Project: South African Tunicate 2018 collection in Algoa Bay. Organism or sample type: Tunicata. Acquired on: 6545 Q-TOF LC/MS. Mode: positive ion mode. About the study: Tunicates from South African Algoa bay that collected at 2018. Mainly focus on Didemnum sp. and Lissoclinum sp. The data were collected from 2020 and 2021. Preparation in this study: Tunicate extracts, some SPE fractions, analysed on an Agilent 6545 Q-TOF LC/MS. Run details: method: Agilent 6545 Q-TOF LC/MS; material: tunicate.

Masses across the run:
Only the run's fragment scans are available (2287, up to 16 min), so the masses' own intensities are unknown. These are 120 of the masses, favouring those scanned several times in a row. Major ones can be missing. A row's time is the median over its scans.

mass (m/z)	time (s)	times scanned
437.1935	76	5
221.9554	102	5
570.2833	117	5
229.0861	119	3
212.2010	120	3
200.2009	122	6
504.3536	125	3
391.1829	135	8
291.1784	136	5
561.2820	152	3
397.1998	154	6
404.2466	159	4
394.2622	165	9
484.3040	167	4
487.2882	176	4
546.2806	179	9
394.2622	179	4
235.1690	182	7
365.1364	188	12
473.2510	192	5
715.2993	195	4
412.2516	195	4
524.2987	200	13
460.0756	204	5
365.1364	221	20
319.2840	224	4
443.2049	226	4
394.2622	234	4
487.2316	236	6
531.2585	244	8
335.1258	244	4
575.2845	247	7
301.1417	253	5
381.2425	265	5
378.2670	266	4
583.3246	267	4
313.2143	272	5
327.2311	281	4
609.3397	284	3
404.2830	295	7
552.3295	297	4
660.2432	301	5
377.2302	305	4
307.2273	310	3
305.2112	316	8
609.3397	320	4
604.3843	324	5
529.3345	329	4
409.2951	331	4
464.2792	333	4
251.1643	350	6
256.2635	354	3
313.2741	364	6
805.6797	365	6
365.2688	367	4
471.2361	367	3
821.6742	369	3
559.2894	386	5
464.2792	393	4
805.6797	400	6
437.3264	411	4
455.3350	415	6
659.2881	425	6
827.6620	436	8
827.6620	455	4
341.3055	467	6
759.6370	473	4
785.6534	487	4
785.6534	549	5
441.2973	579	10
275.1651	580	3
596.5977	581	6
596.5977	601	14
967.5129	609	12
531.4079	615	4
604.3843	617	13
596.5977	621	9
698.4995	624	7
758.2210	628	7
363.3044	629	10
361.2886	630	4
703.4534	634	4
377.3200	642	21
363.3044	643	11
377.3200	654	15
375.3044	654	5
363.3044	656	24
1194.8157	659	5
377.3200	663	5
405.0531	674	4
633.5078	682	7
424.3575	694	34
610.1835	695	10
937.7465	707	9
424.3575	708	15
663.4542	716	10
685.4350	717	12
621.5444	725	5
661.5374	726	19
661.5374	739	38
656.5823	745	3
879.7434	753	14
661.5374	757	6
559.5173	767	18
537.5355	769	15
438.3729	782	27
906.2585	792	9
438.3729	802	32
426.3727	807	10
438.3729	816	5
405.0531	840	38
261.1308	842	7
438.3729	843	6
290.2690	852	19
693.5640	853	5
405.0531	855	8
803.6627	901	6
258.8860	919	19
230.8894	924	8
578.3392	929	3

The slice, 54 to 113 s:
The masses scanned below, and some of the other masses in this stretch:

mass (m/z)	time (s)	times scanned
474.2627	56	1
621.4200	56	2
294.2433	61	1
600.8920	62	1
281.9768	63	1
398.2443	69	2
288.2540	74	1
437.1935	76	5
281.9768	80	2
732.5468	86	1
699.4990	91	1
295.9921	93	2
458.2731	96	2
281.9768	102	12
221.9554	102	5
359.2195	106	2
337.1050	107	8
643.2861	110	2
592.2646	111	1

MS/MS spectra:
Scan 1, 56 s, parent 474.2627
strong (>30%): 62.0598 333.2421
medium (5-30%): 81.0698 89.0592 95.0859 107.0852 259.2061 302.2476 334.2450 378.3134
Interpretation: Level 3: LPE 18:4 | C23H40NO7P | [M+H]+.
Peak formulas, by exact mass:
- m/z 62.0598 C2H8NO+
- m/z 81.0698 C6H9+
- m/z 89.0592 C4H9O2+
- m/z 95.0859 C7H11+
- m/z 107.0852 C8H11+
- m/z 259.2061 C18H27O+
- m/z 302.2476 C20H32NO+
- m/z 333.2421 C21H33O3+

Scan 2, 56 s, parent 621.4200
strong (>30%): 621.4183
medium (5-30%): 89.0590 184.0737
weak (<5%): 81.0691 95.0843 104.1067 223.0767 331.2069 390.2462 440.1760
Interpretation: Fragments with one fitting formula: 104.1067 C5H14NO+, 89.0590 C4H9O2+, 81.0691 C6H9+. Often a marker: 104.1067 (choline), 89.0590 (polyethylene glycol unit); isomers are possible.

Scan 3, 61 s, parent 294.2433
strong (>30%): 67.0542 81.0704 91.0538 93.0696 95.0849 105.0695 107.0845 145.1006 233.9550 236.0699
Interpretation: Ion formula C18H32NO2+; adduct and structure open.
Peak formulas, by exact mass:
- m/z 67.0542 C5H7+
- m/z 81.0704 C6H9+
- m/z 91.0538 C7H7+
- m/z 93.0696 C7H9+
- m/z 95.0849 C7H11+
- m/z 105.0695 C8H9+
- m/z 107.0845 C8H11+
- m/z 145.1006 C11H13+
Candidates for C18H28O2 [M+NH4]+, with the chance of each:
- 0.08 19 norandrosterone, CC12CCC3C4CCC(O)CC4CCC3C1CCC2=O
- 0.07 17beta-hydroxy-5beta-estran-3-one, CC12CCC3C4CCC(=O)CC4CCC3C1CCC2O
- 0.06 Bolandiol, CC12CCC3C4CCC(O)C=C4CCC3C1CCC2O
- 0.79 none of these

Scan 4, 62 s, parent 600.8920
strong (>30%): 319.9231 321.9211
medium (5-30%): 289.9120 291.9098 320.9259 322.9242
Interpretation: Reads as inorganic or metal-containing ion.

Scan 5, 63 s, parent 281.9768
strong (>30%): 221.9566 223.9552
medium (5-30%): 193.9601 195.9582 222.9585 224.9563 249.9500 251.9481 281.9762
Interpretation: Reads as inorganic or metal-containing ion.

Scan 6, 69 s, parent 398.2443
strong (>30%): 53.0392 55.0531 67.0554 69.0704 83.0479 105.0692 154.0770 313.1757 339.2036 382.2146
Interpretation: Tentative composition C23H32N3O3+.

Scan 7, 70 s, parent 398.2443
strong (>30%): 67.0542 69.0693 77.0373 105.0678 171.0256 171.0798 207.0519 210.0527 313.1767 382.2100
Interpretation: Fragments with one fitting formula: 69.0693 C5H9+, 67.0542 C5H7+.

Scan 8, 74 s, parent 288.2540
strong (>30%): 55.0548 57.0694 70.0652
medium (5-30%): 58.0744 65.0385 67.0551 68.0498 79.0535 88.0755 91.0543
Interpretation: [M+H]+ of C16H33NO3; a weak lead is Lauryl diethanolamide, CCCCCCCCCCCC(=O)N(CCO)CCO or something close to it.
Peak formulas, by exact mass:
- m/z 55.0548 C4H7+
- m/z 57.0694 C4H9+
- m/z 65.0385 C5H5+
- m/z 67.0551 C5H7+
- m/z 68.0498 C4H6N+
- m/z 70.0652 C4H8N+
- m/z 79.0535 C6H7+
- m/z 88.0755 C4H10NO+
- m/z 91.0543 C7H7+

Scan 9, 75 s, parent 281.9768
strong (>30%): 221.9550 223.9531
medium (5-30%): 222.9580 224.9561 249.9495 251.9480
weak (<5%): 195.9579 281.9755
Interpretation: Reads as inorganic or metal-containing ion.

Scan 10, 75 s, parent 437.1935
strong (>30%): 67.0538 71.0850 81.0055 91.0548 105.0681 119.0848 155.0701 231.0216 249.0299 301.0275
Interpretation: Fragments with one fitting formula: 119.0848 C9H11+, 91.0548 C7H7+, 71.0850 C5H11+, 67.0538 C5H7+. Often a marker: 91.0548 (benzyl or tropylium); isomers are possible.

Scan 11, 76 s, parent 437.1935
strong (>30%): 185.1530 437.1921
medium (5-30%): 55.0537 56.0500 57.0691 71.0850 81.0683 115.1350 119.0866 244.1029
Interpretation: Tentative composition C24H30NaO6+.
Peak formulas, by exact mass:
- m/z 55.0537 C4H7+
- m/z 57.0691 C4H9+
- m/z 71.0850 C5H11+
- m/z 185.1530 C11H21O2+
- m/z 437.1921 C24H30NaO6+ (precursor)

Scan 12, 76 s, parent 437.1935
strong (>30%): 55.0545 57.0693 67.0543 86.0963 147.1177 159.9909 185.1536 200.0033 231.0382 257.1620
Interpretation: Fragments with one fitting formula: 86.0963 C5H12N+, 67.0543 C5H7+, 57.0693 C4H9+, 55.0545 C4H7+. Often a marker: 86.0963 (leucine or isoleucine immonium); isomers are possible.

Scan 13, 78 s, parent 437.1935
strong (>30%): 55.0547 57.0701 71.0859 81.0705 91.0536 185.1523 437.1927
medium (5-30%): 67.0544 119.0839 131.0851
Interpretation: Tentative composition C24H30NaO6+.
Peak formulas, by exact mass:
- m/z 55.0547 C4H7+
- m/z 57.0701 C4H9+
- m/z 67.0544 C5H7+
- m/z 71.0859 C5H11+
- m/z 81.0705 C6H9+
- m/z 91.0536 C7H7+
- m/z 131.0851 C10H11+
- m/z 437.1927 C24H30NaO6+ (precursor)

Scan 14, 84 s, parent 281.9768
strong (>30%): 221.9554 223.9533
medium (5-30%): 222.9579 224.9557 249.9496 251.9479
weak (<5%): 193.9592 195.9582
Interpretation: Reads as inorganic or metal-containing ion.

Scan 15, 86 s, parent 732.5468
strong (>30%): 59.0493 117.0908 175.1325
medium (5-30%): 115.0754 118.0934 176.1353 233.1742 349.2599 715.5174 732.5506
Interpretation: C36H74O13, seen as [M+NH4]+; assigned to PPG (12), CC(O)COC(C)COC(C)COC(C)COC(C)COC(C)COC(C)COC(C)COC(C)COC(C)COC(C)COC(C)CO. Likely class: Organooxygen compounds.
Peak formulas, by exact mass:
- m/z 59.0493 C3H7O+
- m/z 115.0754 C6H11O2+
- m/z 117.0908 C6H13O2+
- m/z 175.1325 C9H19O3+
- m/z 233.1742 C12H25O4+
- m/z 349.2599 C18H37O6+
- m/z 715.5174 C36H75O13+ (NH3 lost)
- m/z 732.5506 C36H78NO13+ (precursor)
Candidates for C36H74O13 [M+NH4]+, with the chance of each:
- 0.91 PPG (12), CC(O)COC(C)COC(C)COC(C)COC(C)COC(C)COC(C)COC(C)COC(C)COC(C)COC(C)COC(C)CO
- 0.09 none of these

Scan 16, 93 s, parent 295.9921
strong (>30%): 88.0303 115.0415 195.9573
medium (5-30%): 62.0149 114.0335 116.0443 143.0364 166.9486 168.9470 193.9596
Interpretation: Tentative composition C12H11BrNO3+.
Peak formulas, by exact mass:
- m/z 88.0303 C7H4+•
- m/z 115.0415 C8H5N+•
- m/z 143.0364 C9H5NO+•
- m/z 166.9486 C7H4Br+
- m/z 193.9596 C8H5BrN+

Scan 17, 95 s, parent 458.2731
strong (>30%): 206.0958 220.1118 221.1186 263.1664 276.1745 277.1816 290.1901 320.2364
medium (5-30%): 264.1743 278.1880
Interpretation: Tentative formulas, best first: C27H40NO3S+, score 0.32.

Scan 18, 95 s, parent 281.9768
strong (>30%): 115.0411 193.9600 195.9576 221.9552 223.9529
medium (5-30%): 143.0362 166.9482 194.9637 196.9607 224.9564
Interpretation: Reads as inorganic or metal-containing ion.

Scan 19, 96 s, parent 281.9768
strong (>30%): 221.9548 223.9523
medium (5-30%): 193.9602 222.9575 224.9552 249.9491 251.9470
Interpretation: Reads as inorganic or metal-containing ion.

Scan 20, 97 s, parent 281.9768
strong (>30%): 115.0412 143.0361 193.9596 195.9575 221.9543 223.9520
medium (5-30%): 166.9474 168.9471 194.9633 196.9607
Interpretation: Reads as inorganic or metal-containing ion.

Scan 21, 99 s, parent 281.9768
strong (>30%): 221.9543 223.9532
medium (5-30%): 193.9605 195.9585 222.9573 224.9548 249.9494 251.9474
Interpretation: Reads as inorganic or metal-containing ion.

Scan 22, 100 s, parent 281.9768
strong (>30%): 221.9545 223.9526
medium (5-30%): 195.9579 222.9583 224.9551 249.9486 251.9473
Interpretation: Reads as inorganic or metal-containing ion.

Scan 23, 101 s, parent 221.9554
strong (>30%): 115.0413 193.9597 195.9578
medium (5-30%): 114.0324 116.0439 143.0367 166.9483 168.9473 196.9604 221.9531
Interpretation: Tentative composition C9H5BrNO+.
Peak formulas, by exact mass:
- m/z 115.0413 C8H5N+•
- m/z 143.0367 C9H5NO+•
- m/z 166.9483 C7H4Br+ (C2HNO lost)
- m/z 193.9597 C8H5BrN+ (CO lost)
- m/z 221.9531 C9H5BrNO+ (precursor)

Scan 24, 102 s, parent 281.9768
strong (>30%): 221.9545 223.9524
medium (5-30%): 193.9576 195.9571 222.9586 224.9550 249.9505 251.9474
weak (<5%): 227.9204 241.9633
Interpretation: Reads as inorganic or metal-containing ion.

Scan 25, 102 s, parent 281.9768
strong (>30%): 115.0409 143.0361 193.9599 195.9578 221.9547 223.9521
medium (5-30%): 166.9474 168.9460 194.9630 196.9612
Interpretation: Reads as inorganic or metal-containing ion.

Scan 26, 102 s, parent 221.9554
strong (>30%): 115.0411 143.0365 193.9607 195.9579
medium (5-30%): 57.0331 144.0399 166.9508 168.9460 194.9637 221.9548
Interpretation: Tentative composition C9H5BrNO+.
Peak formulas, by exact mass:
- m/z 115.0411 C8H5N+•
- m/z 143.0365 C9H5NO+•
- m/z 193.9607 C8H5BrN+ (CO lost)
- m/z 221.9548 C9H5BrNO+ (precursor)

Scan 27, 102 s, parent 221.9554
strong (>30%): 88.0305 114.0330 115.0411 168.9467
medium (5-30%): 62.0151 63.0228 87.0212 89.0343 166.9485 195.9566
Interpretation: Likely formula C9H4BrNO ([M+H]+, ion C9H5BrNO+).
Peak formulas, by exact mass:
- m/z 63.0228 C5H3+
- m/z 88.0305 C7H4+•
- m/z 115.0411 C8H5N+•
- m/z 166.9485 C7H4Br+ (C2HNO lost)

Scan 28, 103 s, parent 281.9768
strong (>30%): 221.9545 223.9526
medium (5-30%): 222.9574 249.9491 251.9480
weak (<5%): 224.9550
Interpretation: Reads as inorganic or metal-containing ion.

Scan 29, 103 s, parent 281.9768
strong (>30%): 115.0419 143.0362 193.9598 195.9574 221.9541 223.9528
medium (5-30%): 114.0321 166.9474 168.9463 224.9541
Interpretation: Reads as inorganic or metal-containing ion.

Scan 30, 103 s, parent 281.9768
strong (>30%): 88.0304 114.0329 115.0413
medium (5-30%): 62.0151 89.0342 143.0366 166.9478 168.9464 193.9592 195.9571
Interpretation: Tentative composition C11H9BrNO3+.
Peak formulas, by exact mass:
- m/z 88.0304 C7H4+•
- m/z 115.0413 C8H5N+•
- m/z 143.0366 C9H5NO+•
- m/z 193.9592 C8H5BrN+ (C3H4O3 lost)

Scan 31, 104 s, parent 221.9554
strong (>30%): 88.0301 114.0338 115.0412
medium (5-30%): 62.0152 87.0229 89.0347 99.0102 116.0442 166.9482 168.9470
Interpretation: Likely formula C9H4BrNO ([M+H]+, ion C9H5BrNO+).
Peak formulas, by exact mass:
- m/z 88.0301 C7H4+•
- m/z 115.0412 C8H5N+•
- m/z 166.9482 C7H4Br+ (C2HNO lost)

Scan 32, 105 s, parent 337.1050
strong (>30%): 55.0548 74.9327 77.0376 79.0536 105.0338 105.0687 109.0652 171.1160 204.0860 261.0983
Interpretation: Tentative composition C18H18NaO5+.
Peak formulas, by exact mass:
- m/z 55.0548 C4H7+
- m/z 77.0376 C6H5+
- m/z 79.0536 C6H7+
- m/z 105.0338 C7H5O+
- m/z 109.0652 C7H9O+
- m/z 171.1160 C13H15+

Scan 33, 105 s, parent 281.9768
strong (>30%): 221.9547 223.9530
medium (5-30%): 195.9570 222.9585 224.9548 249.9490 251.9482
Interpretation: Reads as inorganic or metal-containing ion.

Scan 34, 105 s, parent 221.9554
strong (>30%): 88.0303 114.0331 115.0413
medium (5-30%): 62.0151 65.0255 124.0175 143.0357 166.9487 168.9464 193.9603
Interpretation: Tentative composition C9H5BrNO+.
Peak formulas, by exact mass:
- m/z 88.0303 C7H4+•
- m/z 115.0413 C8H5N+•
- m/z 143.0357 C9H5NO+•
- m/z 166.9487 C7H4Br+ (C2HNO lost)
- m/z 193.9603 C8H5BrN+ (CO lost)

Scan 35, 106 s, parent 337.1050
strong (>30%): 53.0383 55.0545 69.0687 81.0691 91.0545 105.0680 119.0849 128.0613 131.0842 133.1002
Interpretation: Tentative composition C18H18NaO5+. This scan alone may not settle the call.
Peak formulas, by exact mass:
- m/z 53.0383 C4H5+
- m/z 55.0545 C4H7+
- m/z 81.0691 C6H9+
- m/z 91.0545 C7H7+
- m/z 119.0849 C9H11+
- m/z 128.0613 C10H8+•
- m/z 133.1002 C10H13+

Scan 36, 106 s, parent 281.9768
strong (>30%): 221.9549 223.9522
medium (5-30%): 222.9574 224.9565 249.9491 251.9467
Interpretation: Reads as inorganic or metal-containing ion.

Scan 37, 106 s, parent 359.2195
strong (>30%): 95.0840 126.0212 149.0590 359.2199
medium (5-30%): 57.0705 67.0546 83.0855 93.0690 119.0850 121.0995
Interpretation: Tentative composition C20H32NaO4+.
Peak formulas, by exact mass:
- m/z 57.0705 C4H9+
- m/z 67.0546 C5H7+
- m/z 83.0855 C6H11+
- m/z 93.0690 C7H9+
- m/z 119.0850 C9H11+
- m/z 149.0590 C9H9O2+
- m/z 359.2199 C20H32NaO4+ (precursor)
Candidates for C20H32O4 [M+Na]+, with the chance of each:
- 0.24 Prostaglandin A1, CCCCCC(O)C=CC1C=CC(=O)C1CCCCCCC(=O)O
- 0.09 PGB1, CCCCCC(O)C=CC1=C(CCCCCCC(=O)O)C(=O)CC1
- 0.67 none of these

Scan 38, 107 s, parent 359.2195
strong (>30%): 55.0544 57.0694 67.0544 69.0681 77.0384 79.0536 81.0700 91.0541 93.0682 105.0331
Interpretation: Likely formula C20H32O4 ([M+Na]+, ion C20H32NaO4+).
Peak formulas, by exact mass:
- m/z 55.0544 C4H7+
- m/z 57.0694 C4H9+
- m/z 67.0544 C5H7+
- m/z 77.0384 C6H5+
- m/z 79.0536 C6H7+
- m/z 81.0700 C6H9+
- m/z 91.0541 C7H7+
- m/z 105.0331 C7H5O+

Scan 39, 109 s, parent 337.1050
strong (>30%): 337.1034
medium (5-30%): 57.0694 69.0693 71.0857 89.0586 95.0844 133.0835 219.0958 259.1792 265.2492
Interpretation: Tentative composition C18H18NaO5+. This scan alone may not settle the call.

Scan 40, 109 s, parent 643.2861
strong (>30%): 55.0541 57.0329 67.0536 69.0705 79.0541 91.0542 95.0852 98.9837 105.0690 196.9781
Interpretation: Fragments with one fitting formula: 105.0690 C8H9+, 95.0852 C7H11+, 91.0542 C7H7+, 79.0541 C6H7+, 69.0705 C5H9+, 67.0536 C5H7+, 57.0329 C3H5O+, 55.0541 C4H7+. Often a marker: 91.0542 (benzyl or tropylium); isomers are possible.

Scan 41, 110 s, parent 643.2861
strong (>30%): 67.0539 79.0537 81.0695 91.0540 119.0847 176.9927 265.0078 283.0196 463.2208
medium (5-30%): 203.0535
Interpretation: Likely the lipid LPI 20:4 (C29H49O12P, [M+Na]+).
Peak formulas, by exact mass:
- m/z 67.0539 C5H7+
- m/z 79.0537 C6H7+
- m/z 81.0695 C6H9+
- m/z 91.0540 C7H7+
- m/z 119.0847 C9H11+
- m/z 176.9927 C3H7NaO5P+
- m/z 203.0535 C6H12NaO6+
- m/z 265.0078 C6H11NaO8P+
- m/z 463.2208 C23H37NaO6P+

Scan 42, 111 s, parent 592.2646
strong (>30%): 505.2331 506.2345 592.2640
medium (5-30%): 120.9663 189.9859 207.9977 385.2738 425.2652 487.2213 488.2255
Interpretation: A weak lead: LPS 22:6, C28H44NO9P, [M+Na]+.
Peak formulas, by exact mass:
- m/z 207.9977 C3H8NNaO6P+
- m/z 385.2738 C25H37O3+
- m/z 592.2640 C28H44NNaO9P+ (precursor)

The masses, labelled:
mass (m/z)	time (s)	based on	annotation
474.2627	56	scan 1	LPE 18:4, C23H40NO7P [M+H]+
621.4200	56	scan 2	unknown
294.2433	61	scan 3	C18H32NO2+
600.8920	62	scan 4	probably an inorganic or metal-containing ion
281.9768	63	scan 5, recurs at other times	probably an inorganic or metal-containing ion (perhaps background, or a peak's tail)
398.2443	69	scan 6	tentatively C23H32N3O3+
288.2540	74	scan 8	tentatively Lauryl diethanolamide or an isomer, C16H33NO3 [M+H]+, usually a lab contaminant
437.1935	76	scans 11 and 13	tentatively C24H30NaO6+
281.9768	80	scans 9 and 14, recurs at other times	probably an inorganic or metal-containing ion (perhaps background, or a peak's tail)
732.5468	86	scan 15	PPG (12), C36H74O13 [M+NH4]+, usually a lab contaminant
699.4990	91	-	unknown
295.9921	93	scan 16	tentatively C12H11BrNO3+
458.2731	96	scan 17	unknown
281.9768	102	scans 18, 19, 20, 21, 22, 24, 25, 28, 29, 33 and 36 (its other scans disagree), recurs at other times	probably an inorganic or metal-containing ion (perhaps background, or a peak's tail)
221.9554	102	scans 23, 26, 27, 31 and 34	probably C9H4BrNO [M+H]+
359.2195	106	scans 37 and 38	probably C20H32O4 [M+Na]+
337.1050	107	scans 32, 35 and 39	tentatively C18H18NaO5+
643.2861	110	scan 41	likely LPI 20:4, C29H49O12P [M+Na]+
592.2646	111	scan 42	tentatively LPS 22:6, C28H44NO9P [M+Na]+